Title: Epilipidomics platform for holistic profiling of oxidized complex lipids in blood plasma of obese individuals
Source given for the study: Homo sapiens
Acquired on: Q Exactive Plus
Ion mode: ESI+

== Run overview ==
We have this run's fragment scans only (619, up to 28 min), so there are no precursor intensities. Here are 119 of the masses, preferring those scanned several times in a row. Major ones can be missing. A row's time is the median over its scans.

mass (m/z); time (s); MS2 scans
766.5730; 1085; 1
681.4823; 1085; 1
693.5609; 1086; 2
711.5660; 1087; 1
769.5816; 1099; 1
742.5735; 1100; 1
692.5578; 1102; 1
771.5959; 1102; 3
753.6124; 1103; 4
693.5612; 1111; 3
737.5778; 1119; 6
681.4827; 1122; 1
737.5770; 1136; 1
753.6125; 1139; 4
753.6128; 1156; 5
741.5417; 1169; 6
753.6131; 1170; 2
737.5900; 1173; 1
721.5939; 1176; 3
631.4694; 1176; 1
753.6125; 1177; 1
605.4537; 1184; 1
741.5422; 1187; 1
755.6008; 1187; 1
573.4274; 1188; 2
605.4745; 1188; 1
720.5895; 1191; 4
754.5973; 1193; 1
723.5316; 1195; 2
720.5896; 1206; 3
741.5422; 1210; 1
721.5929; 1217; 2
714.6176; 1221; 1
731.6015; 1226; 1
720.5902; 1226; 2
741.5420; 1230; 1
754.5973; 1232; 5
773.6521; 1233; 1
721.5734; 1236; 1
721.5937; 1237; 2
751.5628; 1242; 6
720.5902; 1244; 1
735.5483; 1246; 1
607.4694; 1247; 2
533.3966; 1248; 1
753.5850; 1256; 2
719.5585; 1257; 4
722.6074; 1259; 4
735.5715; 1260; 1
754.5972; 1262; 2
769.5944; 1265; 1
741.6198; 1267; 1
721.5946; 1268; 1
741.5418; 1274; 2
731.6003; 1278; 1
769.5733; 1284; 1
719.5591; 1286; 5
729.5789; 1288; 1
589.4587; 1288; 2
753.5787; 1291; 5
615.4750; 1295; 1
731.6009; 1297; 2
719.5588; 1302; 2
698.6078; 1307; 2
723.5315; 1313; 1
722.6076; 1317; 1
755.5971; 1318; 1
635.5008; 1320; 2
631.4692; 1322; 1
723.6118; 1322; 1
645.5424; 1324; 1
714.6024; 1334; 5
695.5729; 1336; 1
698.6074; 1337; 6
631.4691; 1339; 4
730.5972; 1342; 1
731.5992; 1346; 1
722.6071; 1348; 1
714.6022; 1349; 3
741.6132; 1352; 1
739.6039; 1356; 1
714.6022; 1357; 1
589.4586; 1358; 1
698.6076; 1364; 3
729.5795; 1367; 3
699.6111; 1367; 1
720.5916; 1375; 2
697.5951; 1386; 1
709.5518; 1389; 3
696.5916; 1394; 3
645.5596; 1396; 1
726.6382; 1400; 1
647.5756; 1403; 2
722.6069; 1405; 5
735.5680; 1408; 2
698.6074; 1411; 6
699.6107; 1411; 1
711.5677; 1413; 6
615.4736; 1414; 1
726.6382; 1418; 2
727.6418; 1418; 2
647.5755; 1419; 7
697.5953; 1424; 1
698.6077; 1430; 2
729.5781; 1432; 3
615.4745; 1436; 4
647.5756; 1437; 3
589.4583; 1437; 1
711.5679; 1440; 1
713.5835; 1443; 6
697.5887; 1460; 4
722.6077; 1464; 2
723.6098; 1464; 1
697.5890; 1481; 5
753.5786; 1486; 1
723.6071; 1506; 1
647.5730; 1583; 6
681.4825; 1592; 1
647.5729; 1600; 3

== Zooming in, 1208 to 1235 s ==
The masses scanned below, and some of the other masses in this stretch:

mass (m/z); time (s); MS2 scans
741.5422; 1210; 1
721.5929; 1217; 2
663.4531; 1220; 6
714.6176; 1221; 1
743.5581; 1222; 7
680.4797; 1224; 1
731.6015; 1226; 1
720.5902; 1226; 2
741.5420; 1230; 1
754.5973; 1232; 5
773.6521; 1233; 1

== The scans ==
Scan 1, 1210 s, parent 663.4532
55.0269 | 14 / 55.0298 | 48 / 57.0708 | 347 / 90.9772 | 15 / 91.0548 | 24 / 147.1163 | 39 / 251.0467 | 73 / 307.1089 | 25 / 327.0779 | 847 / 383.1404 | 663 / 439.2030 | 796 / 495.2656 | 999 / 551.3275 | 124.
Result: Composition C42H64O4P+; not identified further.

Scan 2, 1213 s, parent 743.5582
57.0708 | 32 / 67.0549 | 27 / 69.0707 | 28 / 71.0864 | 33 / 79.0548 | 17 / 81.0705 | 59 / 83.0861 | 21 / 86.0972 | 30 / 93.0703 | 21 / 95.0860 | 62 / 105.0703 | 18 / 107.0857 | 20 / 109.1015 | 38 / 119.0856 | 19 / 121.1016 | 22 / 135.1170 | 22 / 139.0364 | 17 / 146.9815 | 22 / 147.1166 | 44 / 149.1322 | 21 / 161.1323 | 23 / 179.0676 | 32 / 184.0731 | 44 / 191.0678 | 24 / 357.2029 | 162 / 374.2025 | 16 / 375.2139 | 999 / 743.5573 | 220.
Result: By mass alone: 95.0860 C7H11+, 81.0705 C6H9+.

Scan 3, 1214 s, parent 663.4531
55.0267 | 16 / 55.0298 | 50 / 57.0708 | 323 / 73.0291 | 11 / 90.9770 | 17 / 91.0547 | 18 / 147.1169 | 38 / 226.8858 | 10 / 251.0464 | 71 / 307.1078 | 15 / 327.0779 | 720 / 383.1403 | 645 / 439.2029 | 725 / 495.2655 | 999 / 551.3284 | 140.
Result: Composition C42H64O4P+; not identified further.

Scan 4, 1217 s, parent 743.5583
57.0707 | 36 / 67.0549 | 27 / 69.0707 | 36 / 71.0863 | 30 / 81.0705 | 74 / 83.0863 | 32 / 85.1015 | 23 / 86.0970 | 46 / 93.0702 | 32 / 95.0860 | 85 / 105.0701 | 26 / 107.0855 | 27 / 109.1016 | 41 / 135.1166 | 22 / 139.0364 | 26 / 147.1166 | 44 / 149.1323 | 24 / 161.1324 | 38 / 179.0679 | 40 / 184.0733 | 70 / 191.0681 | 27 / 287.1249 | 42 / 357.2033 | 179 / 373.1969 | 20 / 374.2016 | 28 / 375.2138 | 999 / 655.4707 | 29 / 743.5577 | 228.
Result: By mass alone: 95.0860 C7H11+, 81.0705 C6H9+.

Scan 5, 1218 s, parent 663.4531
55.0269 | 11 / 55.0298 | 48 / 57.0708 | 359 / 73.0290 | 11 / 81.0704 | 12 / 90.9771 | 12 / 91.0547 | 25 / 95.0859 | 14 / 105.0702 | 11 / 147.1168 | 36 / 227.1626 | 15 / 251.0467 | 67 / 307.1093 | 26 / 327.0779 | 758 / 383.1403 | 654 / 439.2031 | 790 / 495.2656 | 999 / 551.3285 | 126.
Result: Composition C42H64O4P+; not identified further.

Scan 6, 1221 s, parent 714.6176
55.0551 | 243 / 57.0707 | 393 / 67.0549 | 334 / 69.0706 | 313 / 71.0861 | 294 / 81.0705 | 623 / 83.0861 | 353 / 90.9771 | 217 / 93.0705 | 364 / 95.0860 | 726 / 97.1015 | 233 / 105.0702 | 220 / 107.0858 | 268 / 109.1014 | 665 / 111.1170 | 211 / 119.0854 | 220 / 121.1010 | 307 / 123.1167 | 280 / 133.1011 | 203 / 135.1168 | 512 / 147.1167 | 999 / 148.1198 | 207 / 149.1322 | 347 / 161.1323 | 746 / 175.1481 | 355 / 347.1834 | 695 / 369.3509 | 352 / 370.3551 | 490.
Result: Probably CE 22:6, C49H76O2, as [M+NH4]+. Estimated probability 0.76.
Fragment ions:
  175.1481 = C13H19+
  119.0854 = C9H11+
  111.1170 = C8H15+
  109.1014 = C8H13+
  107.0858 = C8H11+
  105.0702 = C8H9+
  97.1015 = C7H13+
  95.0860 = C7H11+
  93.0705 = C7H9+
  83.0861 = C6H11+
  81.0705 = C6H9+
  71.0861 = C5H11+
  69.0706 = C5H9+
  67.0549 = C5H7+
  57.0707 = C4H9+
  55.0551 = C4H7+

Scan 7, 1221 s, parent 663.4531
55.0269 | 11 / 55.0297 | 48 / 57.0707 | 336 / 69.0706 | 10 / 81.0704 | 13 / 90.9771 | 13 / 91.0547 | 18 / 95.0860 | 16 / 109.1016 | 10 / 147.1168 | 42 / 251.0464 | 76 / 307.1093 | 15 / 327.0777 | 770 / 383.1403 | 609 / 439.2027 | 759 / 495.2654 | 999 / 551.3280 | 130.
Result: Ion formula probably C42H64O4P+. The call may need more than this one scan.

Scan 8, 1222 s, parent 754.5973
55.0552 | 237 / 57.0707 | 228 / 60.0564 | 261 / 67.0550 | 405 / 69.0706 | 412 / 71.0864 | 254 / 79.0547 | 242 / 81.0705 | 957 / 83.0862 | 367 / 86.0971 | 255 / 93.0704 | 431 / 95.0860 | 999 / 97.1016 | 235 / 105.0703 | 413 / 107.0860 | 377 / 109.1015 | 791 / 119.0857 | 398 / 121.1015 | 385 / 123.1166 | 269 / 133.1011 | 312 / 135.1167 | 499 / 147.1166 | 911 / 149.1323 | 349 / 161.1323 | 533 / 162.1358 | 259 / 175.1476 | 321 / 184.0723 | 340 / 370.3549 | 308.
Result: By mass alone: 119.0857 C9H11+, 109.1015 C8H13+, 107.0860 C8H11+, 105.0703 C8H9+, 97.1016 C7H13+, 95.0860 C7H11+, 93.0704 C7H9+, 86.0971 C5H12N+, 83.0862 C6H11+, 81.0705 C6H9+, 79.0547 C6H7+, 69.0706 C5H9+, 67.0550 C5H7+.

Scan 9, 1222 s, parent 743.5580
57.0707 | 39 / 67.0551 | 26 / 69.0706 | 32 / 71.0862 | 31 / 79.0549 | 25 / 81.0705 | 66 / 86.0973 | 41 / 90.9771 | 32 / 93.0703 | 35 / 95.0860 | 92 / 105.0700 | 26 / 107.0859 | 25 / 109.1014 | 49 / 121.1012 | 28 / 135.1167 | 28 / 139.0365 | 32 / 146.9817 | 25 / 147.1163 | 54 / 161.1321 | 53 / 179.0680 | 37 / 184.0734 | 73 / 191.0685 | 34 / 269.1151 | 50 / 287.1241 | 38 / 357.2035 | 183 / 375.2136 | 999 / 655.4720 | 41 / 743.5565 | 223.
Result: By mass alone: 95.0860 C7H11+, 81.0705 C6H9+.

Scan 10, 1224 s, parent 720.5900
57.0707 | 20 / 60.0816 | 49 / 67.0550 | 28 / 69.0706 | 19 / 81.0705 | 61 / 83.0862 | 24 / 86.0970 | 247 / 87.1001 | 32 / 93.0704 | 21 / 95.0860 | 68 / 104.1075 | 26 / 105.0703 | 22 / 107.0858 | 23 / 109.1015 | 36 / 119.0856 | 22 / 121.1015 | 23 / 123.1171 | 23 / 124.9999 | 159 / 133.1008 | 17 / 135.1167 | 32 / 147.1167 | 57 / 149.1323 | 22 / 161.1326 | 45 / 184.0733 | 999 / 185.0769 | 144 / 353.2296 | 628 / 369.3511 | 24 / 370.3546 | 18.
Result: Level 3: PC O-32:0 | C40H82NO7P | [M+H]+.
Fragment ions:
  184.0733 = C5H15NO4P+
  124.9999 = C2H6O4P+
  95.0860 = C7H11+
  86.0970 = C5H12N+
  81.0705 = C6H9+
  60.0816 = C3H10N+

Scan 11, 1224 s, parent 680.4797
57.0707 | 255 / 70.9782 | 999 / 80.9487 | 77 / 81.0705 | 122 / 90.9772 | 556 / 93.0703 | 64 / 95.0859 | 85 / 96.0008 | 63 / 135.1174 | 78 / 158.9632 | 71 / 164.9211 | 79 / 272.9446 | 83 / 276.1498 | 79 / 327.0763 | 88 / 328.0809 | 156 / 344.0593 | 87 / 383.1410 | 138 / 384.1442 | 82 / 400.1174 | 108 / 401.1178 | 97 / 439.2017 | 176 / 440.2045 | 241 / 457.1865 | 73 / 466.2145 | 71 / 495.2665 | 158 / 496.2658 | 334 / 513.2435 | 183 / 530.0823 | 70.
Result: Composition C42H67NO4P+; not identified further. Another ion of the same compound would help confirm this. Some main peaks are unassigned, so the spectrum may be mixed.

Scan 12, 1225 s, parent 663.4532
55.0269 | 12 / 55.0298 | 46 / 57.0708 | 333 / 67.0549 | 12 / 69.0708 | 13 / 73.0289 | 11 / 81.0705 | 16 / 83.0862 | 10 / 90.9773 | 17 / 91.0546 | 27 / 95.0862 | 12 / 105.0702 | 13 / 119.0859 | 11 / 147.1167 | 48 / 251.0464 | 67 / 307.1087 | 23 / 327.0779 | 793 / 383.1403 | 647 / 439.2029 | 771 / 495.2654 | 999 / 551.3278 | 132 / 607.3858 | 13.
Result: Composition C42H64O4P+; not identified further.

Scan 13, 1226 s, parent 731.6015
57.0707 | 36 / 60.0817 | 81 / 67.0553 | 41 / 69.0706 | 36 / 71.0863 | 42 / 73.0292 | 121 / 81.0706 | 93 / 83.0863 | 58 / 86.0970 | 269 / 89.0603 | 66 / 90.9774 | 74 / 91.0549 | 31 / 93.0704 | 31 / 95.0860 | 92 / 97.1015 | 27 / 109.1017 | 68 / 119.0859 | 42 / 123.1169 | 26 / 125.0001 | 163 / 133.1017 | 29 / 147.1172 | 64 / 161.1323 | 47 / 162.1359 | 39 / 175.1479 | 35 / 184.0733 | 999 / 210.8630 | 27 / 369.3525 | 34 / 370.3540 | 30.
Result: By mass alone: 109.1017 C8H13+, 95.0860 C7H11+, 89.0603 C4H9O2+, 86.0970 C5H12N+, 83.0863 C6H11+, 81.0706 C6H9+, 73.0292 C3H5O2+.

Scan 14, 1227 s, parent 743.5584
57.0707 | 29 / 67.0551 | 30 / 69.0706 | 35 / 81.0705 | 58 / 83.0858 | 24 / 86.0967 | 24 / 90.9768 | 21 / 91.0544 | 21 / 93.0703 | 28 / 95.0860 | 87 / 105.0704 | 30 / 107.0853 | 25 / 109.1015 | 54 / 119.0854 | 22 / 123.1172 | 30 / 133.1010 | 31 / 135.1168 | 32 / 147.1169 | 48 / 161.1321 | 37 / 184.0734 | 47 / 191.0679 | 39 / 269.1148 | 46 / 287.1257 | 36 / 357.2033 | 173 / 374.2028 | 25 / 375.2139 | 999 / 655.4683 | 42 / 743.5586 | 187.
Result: By mass alone: 109.1015 C8H13+, 95.0860 C7H11+, 81.0705 C6H9+.

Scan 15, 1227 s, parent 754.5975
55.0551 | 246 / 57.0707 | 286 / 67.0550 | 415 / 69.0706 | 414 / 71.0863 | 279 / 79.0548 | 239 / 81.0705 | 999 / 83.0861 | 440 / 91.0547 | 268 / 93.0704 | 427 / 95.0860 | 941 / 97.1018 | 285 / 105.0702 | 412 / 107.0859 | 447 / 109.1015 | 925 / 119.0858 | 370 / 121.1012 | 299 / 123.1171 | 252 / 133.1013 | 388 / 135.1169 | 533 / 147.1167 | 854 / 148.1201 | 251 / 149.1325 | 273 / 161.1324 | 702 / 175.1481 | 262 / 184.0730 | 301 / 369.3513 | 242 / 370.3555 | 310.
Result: Formula candidates: C47H80NO6+, score 0.75. If C47H80NO6+: fragment formulas: 175.1481 C13H19+, 119.0858 C9H11+, 109.1015 C8H13+, 107.0859 C8H11+, 105.0702 C8H9+, 97.1018 C7H13+, 95.0860 C7H11+, 93.0704 C7H9+, 91.0547 C7H7+, 83.0861 C6H11+, 81.0705 C6H9+, 79.0548 C6H7+, 71.0863 C5H11+, 69.0706 C5H9+, 67.0550 C5H7+, 57.0707 C4H9+, 55.0551 C4H7+.

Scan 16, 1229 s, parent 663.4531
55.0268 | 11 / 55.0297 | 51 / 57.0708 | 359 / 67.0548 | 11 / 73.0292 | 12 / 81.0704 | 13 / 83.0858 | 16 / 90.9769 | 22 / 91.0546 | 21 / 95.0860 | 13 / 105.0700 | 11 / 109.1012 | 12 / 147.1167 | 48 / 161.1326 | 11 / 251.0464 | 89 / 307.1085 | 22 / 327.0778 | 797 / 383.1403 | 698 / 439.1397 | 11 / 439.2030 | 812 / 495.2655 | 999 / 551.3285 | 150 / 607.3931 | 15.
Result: Composition C42H64O4P+; not identified further.

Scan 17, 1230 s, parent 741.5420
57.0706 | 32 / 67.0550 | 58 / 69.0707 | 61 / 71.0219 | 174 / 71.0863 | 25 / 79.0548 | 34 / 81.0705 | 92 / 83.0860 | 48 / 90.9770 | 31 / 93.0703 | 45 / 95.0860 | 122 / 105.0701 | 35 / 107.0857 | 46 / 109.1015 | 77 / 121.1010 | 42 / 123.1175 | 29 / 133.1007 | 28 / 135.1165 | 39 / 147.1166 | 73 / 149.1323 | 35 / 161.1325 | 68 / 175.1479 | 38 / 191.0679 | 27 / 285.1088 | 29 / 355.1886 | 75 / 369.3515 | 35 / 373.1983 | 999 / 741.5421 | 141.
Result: By mass alone: 109.1015 C8H13+, 95.0860 C7H11+, 81.0705 C6H9+, 67.0550 C5H7+.

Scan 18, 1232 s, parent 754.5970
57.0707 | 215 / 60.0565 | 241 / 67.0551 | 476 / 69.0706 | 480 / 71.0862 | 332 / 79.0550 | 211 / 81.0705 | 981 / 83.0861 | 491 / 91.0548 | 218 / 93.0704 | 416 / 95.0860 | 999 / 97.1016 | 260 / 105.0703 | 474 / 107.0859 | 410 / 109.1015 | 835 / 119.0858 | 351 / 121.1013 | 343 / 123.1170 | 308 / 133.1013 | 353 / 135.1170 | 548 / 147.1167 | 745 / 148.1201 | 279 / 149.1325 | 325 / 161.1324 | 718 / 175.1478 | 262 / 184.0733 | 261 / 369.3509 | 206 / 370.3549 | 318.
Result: Formula candidates: C47H80NO6+, score 0.77. If C47H80NO6+: fragment formulas: 119.0858 C9H11+, 109.1015 C8H13+, 107.0859 C8H11+, 105.0703 C8H9+, 97.1016 C7H13+, 95.0860 C7H11+, 93.0704 C7H9+, 91.0548 C7H7+, 83.0861 C6H11+, 81.0705 C6H9+, 79.0550 C6H7+, 71.0862 C5H11+, 69.0706 C5H9+, 67.0551 C5H7+, 57.0707 C4H9+.

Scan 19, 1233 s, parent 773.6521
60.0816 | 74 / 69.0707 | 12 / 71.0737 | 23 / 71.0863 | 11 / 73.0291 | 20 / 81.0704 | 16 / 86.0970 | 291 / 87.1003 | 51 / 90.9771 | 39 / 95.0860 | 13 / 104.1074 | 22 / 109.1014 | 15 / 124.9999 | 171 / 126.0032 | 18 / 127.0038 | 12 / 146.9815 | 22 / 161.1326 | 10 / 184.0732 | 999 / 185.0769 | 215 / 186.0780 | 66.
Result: Likely formula C44H89N2O6P ([M+H]+, ion C44H90N2O6P+). Estimated probability 0.94.
Fragment ions:
  184.0732 = C5H15NO4P+
  124.9999 = C2H6O4P+
  86.0970 = C5H12N+
  60.0816 = C3H10N+

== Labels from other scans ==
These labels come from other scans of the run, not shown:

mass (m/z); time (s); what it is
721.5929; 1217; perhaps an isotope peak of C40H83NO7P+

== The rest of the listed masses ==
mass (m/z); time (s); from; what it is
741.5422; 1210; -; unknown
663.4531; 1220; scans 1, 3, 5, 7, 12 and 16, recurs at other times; probably C42H64O4P+ (perhaps background, or a peak's tail)
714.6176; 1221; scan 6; likely CE 22:6, C49H76O2 [M+NH4]+
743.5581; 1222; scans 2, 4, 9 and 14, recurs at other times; unknown (perhaps background, or a peak's tail)
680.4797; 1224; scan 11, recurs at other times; probably C42H67NO4P+ (the spectrum may be mixed) (perhaps background, or a peak's tail)
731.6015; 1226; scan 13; unknown
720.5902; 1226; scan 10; PC O-32:0, C40H82NO7P [M+H]+
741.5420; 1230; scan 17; unknown
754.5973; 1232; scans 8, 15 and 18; unknown
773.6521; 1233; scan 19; probably C44H89N2O6P [M+H]+